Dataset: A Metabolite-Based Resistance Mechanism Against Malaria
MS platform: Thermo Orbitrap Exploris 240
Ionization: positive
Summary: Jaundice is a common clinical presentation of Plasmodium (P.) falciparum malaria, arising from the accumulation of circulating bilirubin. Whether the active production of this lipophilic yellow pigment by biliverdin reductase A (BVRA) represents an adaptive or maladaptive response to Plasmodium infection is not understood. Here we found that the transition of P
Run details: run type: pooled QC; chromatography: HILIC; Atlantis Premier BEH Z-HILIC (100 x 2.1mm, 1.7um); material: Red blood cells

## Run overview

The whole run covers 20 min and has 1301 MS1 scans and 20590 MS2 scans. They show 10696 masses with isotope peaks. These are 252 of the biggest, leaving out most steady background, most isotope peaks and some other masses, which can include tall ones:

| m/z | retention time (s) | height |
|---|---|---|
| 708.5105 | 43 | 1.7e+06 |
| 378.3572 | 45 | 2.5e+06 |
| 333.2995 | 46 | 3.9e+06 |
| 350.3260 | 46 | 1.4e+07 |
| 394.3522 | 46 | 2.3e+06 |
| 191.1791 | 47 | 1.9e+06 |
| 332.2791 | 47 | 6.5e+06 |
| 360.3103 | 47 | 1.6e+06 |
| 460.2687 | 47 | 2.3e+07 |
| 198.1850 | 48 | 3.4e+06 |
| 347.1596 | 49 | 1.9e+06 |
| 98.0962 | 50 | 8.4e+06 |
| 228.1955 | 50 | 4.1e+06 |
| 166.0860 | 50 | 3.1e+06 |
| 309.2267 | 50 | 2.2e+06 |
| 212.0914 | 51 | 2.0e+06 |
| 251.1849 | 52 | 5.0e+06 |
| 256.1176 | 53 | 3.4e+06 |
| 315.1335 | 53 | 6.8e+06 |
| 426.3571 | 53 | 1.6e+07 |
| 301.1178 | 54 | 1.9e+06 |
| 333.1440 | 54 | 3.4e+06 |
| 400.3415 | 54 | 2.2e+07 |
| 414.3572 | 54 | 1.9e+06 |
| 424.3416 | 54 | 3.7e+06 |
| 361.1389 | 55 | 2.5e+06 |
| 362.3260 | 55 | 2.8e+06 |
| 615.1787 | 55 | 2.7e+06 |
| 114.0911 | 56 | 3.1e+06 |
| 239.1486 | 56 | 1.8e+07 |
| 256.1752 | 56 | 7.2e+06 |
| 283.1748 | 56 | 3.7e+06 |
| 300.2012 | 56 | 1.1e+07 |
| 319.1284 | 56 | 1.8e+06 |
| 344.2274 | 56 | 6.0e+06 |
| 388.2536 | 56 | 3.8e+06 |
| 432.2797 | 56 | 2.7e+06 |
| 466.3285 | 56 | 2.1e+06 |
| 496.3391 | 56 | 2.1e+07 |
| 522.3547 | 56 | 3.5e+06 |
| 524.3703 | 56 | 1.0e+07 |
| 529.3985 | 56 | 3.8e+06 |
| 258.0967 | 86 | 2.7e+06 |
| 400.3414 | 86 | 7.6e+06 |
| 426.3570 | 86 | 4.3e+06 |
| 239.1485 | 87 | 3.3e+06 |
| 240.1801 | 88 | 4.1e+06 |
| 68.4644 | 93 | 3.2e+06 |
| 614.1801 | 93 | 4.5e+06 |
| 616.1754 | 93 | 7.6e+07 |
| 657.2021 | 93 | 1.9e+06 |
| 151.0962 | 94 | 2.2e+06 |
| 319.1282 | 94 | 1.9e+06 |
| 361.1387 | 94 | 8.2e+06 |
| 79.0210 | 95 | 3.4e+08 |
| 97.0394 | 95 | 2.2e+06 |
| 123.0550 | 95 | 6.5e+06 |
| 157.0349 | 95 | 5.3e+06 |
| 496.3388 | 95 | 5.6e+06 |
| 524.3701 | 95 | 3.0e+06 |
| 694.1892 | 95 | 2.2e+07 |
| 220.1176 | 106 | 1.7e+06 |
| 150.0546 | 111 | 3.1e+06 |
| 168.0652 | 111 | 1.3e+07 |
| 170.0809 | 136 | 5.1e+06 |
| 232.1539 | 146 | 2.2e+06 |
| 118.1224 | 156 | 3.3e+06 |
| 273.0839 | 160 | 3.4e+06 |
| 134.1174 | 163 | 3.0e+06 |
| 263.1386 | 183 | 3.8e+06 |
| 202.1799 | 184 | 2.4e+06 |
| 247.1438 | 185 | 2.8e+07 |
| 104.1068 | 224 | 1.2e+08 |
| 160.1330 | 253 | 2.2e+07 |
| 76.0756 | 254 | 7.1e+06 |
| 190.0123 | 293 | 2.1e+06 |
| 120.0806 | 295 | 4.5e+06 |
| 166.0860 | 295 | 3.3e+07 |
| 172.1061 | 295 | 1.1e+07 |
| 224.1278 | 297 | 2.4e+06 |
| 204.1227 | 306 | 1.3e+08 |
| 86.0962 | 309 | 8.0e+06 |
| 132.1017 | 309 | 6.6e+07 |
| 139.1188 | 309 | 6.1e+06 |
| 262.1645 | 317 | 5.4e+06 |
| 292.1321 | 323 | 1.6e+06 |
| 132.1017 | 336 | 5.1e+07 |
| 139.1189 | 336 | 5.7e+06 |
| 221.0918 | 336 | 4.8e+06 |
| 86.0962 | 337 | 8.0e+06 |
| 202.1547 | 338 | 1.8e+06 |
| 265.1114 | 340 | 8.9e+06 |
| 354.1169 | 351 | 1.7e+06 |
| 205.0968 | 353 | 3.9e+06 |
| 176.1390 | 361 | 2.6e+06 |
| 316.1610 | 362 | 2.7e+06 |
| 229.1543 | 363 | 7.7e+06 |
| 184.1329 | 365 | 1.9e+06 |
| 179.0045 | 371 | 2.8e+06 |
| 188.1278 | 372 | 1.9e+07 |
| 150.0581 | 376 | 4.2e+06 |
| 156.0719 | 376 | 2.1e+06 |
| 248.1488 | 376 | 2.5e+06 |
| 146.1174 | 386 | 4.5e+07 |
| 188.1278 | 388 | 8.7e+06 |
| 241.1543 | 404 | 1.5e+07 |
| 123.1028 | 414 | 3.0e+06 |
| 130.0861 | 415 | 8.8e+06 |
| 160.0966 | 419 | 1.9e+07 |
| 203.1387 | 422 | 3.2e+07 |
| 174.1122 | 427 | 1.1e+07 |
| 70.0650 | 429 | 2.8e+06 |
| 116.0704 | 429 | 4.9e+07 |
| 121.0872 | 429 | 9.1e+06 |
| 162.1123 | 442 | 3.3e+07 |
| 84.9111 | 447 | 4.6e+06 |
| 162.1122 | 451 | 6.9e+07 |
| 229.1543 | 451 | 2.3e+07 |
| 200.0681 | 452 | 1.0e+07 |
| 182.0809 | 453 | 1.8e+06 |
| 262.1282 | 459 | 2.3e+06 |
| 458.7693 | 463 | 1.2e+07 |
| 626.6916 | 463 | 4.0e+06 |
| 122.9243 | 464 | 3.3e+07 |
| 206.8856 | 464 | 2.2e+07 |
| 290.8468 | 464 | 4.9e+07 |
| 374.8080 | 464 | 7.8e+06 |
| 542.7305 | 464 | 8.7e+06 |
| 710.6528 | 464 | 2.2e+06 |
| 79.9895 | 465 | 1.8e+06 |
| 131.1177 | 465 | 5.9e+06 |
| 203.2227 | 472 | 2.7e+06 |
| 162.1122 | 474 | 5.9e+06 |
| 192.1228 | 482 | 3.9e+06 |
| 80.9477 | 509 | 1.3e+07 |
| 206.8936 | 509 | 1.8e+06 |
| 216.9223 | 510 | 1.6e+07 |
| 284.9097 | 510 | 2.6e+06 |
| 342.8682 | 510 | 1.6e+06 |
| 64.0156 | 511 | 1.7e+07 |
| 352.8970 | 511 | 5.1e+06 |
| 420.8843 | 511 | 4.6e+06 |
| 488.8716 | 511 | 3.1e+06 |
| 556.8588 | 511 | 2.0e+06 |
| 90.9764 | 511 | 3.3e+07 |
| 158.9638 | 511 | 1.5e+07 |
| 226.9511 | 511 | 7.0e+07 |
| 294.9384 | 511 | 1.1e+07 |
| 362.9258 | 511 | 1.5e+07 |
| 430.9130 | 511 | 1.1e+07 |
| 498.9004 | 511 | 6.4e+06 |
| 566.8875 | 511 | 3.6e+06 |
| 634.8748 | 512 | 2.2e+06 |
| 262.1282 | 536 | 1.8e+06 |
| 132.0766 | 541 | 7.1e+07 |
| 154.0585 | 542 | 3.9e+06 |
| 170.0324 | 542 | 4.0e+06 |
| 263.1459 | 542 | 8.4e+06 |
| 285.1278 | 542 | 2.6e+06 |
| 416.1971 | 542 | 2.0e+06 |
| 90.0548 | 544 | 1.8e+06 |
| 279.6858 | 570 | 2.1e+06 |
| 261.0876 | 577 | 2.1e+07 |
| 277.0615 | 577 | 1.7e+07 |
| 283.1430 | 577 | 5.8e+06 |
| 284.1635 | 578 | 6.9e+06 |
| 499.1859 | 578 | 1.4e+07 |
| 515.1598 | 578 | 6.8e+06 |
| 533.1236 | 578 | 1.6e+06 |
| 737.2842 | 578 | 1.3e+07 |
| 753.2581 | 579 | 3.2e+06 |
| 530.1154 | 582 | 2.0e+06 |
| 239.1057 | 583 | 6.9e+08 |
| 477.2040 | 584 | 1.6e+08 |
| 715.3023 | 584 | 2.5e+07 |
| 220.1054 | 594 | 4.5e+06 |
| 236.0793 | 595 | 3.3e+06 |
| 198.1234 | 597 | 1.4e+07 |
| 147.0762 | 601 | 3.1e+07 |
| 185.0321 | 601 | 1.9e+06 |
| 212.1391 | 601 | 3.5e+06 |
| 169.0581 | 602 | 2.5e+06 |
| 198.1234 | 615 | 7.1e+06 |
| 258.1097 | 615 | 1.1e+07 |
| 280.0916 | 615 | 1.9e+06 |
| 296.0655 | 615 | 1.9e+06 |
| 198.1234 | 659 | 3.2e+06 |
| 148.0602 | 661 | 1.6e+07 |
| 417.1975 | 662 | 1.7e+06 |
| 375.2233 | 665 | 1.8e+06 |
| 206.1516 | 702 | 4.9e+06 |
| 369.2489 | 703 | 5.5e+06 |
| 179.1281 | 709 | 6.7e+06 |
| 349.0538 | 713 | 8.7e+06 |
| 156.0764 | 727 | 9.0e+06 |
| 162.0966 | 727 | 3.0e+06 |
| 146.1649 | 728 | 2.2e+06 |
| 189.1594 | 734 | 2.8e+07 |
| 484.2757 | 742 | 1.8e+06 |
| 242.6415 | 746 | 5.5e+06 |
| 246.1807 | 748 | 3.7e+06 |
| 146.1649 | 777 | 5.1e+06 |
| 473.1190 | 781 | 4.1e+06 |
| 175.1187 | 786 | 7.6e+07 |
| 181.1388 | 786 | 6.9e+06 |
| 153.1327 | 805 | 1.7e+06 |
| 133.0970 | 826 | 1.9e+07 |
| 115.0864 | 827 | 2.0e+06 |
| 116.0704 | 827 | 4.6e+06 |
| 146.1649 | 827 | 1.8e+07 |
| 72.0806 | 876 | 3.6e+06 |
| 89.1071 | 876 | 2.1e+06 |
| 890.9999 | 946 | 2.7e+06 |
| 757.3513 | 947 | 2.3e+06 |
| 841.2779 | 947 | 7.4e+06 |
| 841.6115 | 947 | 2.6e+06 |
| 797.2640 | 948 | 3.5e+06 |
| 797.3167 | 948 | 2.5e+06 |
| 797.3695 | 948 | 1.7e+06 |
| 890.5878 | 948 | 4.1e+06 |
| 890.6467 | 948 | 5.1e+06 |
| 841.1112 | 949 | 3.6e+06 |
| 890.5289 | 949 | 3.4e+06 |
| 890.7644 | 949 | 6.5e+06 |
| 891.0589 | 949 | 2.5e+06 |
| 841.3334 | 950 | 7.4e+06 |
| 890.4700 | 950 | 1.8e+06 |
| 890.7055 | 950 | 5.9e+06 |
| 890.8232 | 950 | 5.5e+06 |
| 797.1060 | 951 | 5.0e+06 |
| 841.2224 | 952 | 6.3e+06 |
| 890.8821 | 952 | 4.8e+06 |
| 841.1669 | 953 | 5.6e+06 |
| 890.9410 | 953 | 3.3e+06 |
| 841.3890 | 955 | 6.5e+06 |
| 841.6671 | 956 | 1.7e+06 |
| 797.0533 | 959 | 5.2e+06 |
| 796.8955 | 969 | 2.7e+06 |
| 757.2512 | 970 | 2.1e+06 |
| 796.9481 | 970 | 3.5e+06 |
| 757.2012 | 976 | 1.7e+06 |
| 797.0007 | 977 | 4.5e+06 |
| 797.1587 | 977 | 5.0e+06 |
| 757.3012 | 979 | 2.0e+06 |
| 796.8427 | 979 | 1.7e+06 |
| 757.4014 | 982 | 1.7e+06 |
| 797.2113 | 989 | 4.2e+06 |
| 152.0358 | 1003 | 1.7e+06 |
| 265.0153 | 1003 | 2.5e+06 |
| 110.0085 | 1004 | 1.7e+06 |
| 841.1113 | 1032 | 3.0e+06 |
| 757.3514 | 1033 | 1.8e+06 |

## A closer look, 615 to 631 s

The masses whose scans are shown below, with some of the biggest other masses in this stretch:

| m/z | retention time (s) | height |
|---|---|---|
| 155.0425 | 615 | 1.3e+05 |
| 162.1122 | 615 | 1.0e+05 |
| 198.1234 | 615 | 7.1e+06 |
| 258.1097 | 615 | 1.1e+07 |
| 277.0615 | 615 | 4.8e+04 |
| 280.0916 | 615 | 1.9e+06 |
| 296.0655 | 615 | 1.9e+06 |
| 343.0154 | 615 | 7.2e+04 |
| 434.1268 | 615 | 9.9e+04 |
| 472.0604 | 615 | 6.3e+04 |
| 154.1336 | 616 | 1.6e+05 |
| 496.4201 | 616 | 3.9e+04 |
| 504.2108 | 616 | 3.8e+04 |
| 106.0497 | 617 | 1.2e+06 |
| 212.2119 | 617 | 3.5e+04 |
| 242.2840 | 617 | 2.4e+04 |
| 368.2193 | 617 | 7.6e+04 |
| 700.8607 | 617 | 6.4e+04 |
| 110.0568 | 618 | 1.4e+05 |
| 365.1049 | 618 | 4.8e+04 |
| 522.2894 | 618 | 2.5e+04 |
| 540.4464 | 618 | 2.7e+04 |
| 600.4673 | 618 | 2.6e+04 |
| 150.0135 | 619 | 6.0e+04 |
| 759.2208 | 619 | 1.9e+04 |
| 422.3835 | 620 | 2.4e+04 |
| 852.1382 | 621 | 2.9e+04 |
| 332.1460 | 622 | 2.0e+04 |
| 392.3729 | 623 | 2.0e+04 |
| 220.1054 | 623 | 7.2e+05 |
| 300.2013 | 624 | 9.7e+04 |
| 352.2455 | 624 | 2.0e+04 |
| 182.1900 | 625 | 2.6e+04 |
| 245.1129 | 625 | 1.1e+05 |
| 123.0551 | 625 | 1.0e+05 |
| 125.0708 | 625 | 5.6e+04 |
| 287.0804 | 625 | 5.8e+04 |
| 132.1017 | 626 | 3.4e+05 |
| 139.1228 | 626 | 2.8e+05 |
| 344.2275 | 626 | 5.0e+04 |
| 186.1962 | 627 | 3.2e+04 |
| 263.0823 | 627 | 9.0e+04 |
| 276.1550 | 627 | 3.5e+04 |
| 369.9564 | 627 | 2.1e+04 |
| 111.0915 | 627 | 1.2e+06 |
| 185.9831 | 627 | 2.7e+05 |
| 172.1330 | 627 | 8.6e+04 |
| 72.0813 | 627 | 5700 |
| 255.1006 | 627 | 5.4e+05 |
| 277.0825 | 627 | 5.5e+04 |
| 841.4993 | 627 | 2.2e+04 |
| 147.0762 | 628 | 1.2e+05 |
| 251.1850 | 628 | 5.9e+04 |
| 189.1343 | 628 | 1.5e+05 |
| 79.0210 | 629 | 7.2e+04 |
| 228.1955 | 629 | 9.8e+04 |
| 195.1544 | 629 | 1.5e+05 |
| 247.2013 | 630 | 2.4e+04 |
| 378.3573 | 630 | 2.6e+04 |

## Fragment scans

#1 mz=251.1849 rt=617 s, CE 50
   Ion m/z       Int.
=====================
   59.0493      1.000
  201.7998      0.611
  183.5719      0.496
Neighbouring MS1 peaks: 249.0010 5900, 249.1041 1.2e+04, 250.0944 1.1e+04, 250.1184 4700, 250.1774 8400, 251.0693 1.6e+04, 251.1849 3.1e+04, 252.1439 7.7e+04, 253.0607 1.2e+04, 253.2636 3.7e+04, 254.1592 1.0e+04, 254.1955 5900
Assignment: Ion formula probably C12H27O5+. This scan alone may not settle the call. Some main peaks are unassigned, so the spectrum may be mixed.

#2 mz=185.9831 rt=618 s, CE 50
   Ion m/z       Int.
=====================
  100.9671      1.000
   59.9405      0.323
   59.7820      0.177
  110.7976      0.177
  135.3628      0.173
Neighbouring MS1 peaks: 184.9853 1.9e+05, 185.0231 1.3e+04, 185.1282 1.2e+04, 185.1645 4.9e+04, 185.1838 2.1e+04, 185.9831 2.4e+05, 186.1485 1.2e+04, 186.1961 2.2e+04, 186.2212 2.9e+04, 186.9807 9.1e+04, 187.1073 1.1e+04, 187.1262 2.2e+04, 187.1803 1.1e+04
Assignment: Reads as inorganic or metal-containing ion. This scan alone may not settle the call.

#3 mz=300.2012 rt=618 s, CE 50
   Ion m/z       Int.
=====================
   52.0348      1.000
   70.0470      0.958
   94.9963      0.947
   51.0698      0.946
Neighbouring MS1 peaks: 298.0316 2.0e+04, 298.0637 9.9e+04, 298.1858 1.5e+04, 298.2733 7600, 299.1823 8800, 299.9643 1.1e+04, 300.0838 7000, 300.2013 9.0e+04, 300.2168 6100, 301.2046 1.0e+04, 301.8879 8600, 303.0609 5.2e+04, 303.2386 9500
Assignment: Ion formula probably C12H30NO7+. This ion alone may not settle the call. Some main peaks are unassigned, so the spectrum may be mixed.

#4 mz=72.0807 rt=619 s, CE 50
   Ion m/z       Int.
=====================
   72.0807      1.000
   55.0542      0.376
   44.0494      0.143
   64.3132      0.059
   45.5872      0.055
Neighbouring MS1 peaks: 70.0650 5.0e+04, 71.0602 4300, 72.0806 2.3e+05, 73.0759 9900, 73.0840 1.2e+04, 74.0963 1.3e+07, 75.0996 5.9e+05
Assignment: C4H10N+; most likely C4H9N as [M+H]+. No structure assigned.
Fragment ions: 44.0494 C2H6N+ (loss of C2H4) | 55.0542 C4H7+ (loss of NH3) | 72.0807 precursor
Candidates, with the chance of each: Pyrrolidine, C1CCNC1 as [M+H]+ (22%) | 1-aminobutan-2-ol, CCC(O)CN as [M+H-H2O]+ (3%) | something else (75%)

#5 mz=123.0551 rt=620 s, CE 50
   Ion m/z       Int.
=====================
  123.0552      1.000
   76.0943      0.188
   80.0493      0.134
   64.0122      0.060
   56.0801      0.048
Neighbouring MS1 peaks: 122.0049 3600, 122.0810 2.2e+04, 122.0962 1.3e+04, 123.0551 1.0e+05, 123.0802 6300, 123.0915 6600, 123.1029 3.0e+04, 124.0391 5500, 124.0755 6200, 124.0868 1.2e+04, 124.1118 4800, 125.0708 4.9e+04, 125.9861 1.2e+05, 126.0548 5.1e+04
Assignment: Ion formula probably C6H7N2O+.

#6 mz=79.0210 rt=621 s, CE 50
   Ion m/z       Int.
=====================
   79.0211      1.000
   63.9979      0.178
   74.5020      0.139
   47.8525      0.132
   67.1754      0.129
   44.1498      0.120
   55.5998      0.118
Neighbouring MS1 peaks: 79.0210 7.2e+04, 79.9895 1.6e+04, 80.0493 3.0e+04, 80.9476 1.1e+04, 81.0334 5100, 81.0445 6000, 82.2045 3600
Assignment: Composition C2H7OS+; not identified further. This scan alone may not settle the call.

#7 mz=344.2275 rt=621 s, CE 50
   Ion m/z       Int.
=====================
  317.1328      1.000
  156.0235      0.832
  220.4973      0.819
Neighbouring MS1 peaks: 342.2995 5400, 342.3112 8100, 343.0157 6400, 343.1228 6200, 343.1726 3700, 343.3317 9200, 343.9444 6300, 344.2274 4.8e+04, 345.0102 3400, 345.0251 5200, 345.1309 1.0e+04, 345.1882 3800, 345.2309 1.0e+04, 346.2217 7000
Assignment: Ion formula probably C14H34NO8+. This scan alone may not settle the call. Some main peaks are unassigned, so the spectrum may be mixed.

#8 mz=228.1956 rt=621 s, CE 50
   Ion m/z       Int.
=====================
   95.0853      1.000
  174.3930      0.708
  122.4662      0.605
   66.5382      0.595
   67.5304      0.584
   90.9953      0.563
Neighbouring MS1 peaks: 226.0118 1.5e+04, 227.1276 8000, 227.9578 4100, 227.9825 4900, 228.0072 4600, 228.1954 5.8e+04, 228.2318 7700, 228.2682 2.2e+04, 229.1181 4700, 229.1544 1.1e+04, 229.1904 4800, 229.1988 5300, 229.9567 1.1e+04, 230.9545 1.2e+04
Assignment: Composition C13H26NO2+; not identified further. This scan alone may not settle the call. Some main peaks are unassigned, so the spectrum may be mixed.

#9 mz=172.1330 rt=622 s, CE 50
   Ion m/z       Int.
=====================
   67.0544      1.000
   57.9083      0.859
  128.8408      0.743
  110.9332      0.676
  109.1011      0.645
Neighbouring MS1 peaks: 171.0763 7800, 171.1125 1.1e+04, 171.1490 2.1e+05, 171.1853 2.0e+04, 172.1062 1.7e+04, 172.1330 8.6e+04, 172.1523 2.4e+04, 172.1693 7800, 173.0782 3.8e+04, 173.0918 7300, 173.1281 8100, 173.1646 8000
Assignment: Composition C9H18NO2+; not identified further. Some main peaks are unassigned, so the spectrum may be mixed.

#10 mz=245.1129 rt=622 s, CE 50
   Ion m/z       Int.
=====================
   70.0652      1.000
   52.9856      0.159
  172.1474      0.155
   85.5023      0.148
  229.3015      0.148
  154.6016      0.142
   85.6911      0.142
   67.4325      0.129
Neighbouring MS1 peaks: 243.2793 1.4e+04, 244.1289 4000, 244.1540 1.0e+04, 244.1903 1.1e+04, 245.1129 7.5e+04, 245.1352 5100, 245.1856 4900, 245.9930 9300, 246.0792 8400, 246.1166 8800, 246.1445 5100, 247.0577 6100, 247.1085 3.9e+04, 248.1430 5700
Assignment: Ion formula probably C10H17N2O5+. Some main peaks are unassigned, so the spectrum may be mixed.

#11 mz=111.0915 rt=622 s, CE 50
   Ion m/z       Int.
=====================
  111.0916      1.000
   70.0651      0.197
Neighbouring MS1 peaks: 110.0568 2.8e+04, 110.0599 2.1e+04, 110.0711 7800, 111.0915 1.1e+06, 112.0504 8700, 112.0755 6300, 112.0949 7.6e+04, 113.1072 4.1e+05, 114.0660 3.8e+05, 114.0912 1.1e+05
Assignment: Composition C6H11N2+; not identified further. This scan alone may not settle the call.
Fragment ions: 70.0651 C4H8N+ (loss of C2H3N) | 111.0916 precursor

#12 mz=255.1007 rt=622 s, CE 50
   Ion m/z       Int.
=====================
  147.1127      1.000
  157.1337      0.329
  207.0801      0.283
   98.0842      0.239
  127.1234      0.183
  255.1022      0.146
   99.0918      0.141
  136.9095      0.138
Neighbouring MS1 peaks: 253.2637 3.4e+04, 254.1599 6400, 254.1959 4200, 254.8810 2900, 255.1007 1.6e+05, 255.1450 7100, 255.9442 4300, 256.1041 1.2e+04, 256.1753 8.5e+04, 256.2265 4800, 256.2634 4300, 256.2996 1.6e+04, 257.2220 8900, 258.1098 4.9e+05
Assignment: Ion formula probably C8H19N2O5S+.
Fragment ions: 99.0918 C5H11N2+ (loss of C3H8O5S) | 127.1234 C7H15N2+ (loss of CH4O5S) | 147.1127 C6H15N2O2+ (loss of C2H4O3S) | 157.1337 C8H17N2O+ (loss of H2O4S) | 207.0801 C7H15N2O3S+ (loss of CH4O2) | 255.1022 precursor
Candidates for C8H18N2O5S [M+H]+, with the chance of each: O=S(=O)(O)CC[N+]1([O-])CCN(CCO)CC1 (in silico) (16%) | something else (84%)

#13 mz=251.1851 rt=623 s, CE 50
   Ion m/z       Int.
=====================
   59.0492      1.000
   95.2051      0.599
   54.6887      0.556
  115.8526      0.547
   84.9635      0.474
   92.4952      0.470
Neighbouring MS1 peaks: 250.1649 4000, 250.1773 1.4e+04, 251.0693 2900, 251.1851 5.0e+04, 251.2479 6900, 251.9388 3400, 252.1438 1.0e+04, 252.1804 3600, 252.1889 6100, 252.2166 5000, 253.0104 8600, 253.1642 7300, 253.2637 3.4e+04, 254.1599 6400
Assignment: Ion formula probably C12H27O5+. Some main peaks are unassigned, so the spectrum may be mixed.

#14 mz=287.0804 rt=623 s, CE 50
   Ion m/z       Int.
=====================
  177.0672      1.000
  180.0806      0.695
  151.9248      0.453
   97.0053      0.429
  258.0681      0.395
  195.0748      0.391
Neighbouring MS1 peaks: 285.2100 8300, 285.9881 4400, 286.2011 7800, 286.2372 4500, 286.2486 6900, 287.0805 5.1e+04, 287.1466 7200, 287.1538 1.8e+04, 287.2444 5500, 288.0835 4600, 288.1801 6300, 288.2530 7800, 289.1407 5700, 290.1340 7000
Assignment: Ion formula probably C9H21O6P2+. This scan alone may not settle the call. Some main peaks are unassigned, so the spectrum may be mixed.

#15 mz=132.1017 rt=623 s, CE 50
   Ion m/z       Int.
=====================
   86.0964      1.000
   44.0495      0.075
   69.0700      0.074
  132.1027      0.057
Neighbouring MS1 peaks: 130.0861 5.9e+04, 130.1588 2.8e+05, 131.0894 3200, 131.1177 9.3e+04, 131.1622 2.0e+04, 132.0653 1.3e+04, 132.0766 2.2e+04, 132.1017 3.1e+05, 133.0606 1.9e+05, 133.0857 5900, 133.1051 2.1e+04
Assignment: Likely Leucine, CC(C)CC(N)C(=O)O or a close isomer (C6H13NO2, [M+H]+). Likely class: Carboxylic acids and derivatives.
Fragment ions: 44.0495 C2H6N+ (loss of C4H8O2) | 69.0700 C5H9+ (loss of CH5NO2) | 86.0964 C5H12N+ (loss of CH2O2) | 132.1027 precursor

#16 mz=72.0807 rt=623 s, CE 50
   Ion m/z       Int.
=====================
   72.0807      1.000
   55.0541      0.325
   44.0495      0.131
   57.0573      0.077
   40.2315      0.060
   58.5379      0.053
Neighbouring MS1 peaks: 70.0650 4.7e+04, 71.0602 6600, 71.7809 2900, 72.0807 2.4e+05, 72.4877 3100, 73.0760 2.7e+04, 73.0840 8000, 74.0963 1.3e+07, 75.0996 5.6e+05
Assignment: C4H10N+; most likely C4H9N as [M+H]+. No structure assigned.
Fragment ions: 44.0495 C2H6N+ (loss of C2H4) | 55.0541 C4H7+ (loss of NH3) | 72.0807 precursor
Candidates, with the chance of each: Pyrrolidine, C1CCNC1 as [M+H]+ (21%) | 1-amino-2-methylpropan-2-ol, CC(C)(O)CN as [M+H-H2O]+ (5%) | something else (74%)

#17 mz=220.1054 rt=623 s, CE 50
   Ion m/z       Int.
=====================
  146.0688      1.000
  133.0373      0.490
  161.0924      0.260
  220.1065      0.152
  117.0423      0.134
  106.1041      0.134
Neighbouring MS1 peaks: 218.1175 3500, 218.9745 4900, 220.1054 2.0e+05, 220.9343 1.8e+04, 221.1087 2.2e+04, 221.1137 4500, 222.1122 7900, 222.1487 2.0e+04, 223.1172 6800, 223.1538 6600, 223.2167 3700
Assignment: [M+Na]+ of C9H15N3O2; best candidate, uncertain: Hercynine, C[N+](C)(C)C(Cc1cnc[nH]1)C(=O)[O-]. Likely class: Carboxylic acids and derivatives.
Fragment ions: 117.0423 C5H6N2Na+ (loss of C4H9NO2) | 133.0373 C5H6N2NaO+ (loss of C4H9NO) | 146.0688 C6H9N3Na+ (loss of C3H6O2) | 220.1065 precursor
Candidates for C9H15N3O2 [M+Na]+, with the chance of each: Hercynine, C[N+](C)(C)C(Cc1cnc[nH]1)C(=O)[O-] (57%) | something else (43%)

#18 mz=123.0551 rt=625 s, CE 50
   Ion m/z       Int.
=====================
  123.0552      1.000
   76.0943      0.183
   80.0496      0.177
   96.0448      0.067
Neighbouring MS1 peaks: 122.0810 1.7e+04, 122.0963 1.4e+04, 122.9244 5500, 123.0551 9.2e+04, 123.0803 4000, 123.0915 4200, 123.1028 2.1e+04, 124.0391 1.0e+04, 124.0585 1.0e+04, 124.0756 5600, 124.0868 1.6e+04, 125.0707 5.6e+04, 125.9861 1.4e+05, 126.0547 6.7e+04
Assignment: C6H7N2O+; most likely C6H6N2O as [M+H]+. No structure assigned.
Fragment ions: 80.0496 C5H6N+ (loss of HNCO) | 96.0448 C5H6NO+ (loss of HCN) | 123.0552 precursor
Candidates for C6H6N2O [M+H]+, with the chance of each: Nicotinamide, NC(=O)c1cccnc1 (49%) | Isonicotinamide, NC(=O)c1ccncc1 (17%) | 4H-pyrrolo[1,2-e][1,2,5]oxadiazine, C1=NOc2cccn2C1 (4%) | something else (30%)

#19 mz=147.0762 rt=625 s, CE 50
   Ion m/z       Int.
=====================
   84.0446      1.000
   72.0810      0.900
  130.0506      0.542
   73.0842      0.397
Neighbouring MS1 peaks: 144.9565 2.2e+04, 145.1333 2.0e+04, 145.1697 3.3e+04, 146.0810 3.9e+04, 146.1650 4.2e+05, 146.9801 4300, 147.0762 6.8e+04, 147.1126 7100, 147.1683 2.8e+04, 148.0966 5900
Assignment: Likely Glutamine, NC(=O)CCC(N)C(=O)O (C5H10N2O3, [M+H]+). Likely class: Carboxylic acids and derivatives.
Fragment ions: 72.0810 C4H10N+ (loss of CHNO3) | 84.0446 C4H6NO+ (loss of CH5NO2) | 130.0506 C5H8NO3+ (loss of NH3)
Candidates for C5H10N2O3 [M+H]+, with the chance of each: Glutamine, NC(=O)CCC(N)C(=O)O (89%) | something else (11%)

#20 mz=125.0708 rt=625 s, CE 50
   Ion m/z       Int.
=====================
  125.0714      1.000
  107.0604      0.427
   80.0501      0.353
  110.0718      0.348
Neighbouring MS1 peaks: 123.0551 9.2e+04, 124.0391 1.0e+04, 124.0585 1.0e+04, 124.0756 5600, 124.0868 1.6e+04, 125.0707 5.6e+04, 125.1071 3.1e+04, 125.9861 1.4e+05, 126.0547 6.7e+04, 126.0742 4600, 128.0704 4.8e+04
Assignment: C6H9N2O+; most likely C6H8N2O as [M+H]+. No structure assigned.
Fragment ions: 80.0501 C5H6N+ (loss of CH3NO) | 107.0604 C6H7N2+ (loss of H2O) | 125.0714 precursor
Candidates for C6H8N2O [M+H]+, with the chance of each: 2,4-diaminophenol, Nc1ccc(O)c(N)c1 (41%) | 5-amino-6-iminocyclohexa-2,4-dien-1-ol, N=C1C(N)=CC=CC1O (9%) | 2,4,5,7a-tetrahydro-[1,2]oxazolo[5,4-b]pyridine, C1=NC2ONC=C2CC1 (4%) | something else (46%)

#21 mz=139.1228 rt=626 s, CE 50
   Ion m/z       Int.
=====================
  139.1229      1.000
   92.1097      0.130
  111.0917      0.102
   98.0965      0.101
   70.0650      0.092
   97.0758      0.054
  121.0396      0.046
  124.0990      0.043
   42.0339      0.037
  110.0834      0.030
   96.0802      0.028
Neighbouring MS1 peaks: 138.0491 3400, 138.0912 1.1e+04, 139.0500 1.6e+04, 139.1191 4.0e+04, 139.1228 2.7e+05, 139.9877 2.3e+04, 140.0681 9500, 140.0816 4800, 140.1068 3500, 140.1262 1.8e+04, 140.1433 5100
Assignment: Composition C8H15N2+; not identified further.
Fragment ions: 42.0339 C2H4N+ (loss of C6H11N) | 70.0650 C4H8N+ (loss of C4H7N) | 96.0802 C6H10N+ (loss of C2H5N) | 97.0758 C5H9N2+ (loss of C3H6) | 98.0965 C6H12N+ (loss of C2H3N) | 111.0917 C6H11N2+ (loss of C2H4) | 139.1229 precursor

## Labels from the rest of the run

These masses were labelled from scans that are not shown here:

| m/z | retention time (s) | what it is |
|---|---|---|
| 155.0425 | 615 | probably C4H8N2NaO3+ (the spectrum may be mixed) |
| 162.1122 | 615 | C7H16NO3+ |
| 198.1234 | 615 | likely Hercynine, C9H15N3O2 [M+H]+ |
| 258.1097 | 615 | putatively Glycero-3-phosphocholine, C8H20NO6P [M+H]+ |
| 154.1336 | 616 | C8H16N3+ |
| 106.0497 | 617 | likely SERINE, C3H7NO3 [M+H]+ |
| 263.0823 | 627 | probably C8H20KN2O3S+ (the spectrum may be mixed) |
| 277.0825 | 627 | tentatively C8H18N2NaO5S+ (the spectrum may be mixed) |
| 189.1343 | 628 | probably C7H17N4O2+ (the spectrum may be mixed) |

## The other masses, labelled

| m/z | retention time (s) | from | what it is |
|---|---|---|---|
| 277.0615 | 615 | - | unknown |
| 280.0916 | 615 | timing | probably [M+Na]+ of the molecule that gives 258.1097 (putatively Glycero-3-phosphocholine) |
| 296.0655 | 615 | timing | probably [M+K]+ of the molecule that gives 258.1097 (putatively Glycero-3-phosphocholine) |
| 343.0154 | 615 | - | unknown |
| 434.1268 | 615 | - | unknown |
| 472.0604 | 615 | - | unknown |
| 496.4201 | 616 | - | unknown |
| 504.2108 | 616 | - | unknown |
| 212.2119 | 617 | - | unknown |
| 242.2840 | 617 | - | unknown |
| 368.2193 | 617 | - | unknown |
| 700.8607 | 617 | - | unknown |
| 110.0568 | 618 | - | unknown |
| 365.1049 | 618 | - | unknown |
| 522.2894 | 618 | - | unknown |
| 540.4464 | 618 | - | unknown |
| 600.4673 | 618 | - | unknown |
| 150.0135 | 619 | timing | probably [M+2Na-H]+ of the molecule that gives 106.0497 (likely SERINE) |
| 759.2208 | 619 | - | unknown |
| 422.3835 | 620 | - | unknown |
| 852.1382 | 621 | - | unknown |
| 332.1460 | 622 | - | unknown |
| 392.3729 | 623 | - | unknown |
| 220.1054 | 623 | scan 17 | tentatively Hercynine, C9H15N3O2 [M+Na]+ |
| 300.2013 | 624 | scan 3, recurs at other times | tentatively C12H30NO7+ (the spectrum may be mixed) (perhaps background, or a peak's tail) |
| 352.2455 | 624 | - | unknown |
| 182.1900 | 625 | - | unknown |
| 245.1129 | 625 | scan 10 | tentatively C10H17N2O5+ (the spectrum may be mixed) |
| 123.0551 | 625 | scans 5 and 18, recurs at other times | probably C6H6N2O [M+H]+ (perhaps background, or a peak's tail) |
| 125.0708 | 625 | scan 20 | probably C6H8N2O [M+H]+ |
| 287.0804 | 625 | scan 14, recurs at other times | tentatively C9H21O6P2+ (the spectrum may be mixed) (perhaps background, or a peak's tail) |
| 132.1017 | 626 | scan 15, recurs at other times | likely Leucine or an isomer, C6H13NO2 [M+H]+ (perhaps background, or a peak's tail) |
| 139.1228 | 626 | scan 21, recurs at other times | C8H15N2+ (perhaps background, or a peak's tail) |
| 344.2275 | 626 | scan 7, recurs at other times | tentatively C14H34NO8+ (the spectrum may be mixed) (perhaps background, or a peak's tail) |
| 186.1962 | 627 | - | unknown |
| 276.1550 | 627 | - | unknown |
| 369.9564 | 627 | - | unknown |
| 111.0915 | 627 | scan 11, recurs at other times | probably C6H11N2+ (perhaps background, or a peak's tail) |
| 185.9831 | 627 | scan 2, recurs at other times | probably an inorganic or metal-containing ion (perhaps background, or a peak's tail) |
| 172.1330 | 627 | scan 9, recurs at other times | probably C9H18NO2+ (the spectrum may be mixed) (perhaps background, or a peak's tail) |
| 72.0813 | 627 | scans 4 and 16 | probably C4H9N [M+H]+ |
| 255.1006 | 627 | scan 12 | tentatively C8H19N2O5S+ |
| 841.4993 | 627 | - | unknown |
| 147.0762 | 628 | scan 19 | likely Glutamine, C5H10N2O3 [M+H]+ |
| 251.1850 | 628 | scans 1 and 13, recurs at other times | tentatively C12H27O5+ (the spectrum may be mixed) (perhaps background, or a peak's tail) |
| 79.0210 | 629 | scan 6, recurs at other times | probably C2H7OS+ (perhaps background, or a peak's tail) |
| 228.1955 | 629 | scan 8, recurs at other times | probably C13H26NO2+ (the spectrum may be mixed) (perhaps background, or a peak's tail) |
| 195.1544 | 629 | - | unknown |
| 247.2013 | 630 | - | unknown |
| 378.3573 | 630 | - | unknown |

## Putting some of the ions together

- At 615 s, 3 masses probably come from one molecule, putatively Glycero-3-phosphocholine (C8H20NO6P): 258.1097 [M+H]+, 280.0916 [M+Na]+ and 296.0655 [M+K]+.
- At 617 s, 2 masses probably come from one molecule, likely SERINE (C3H7NO3): 106.0497 [M+H]+ and 150.0135 [M+2Na-H]+.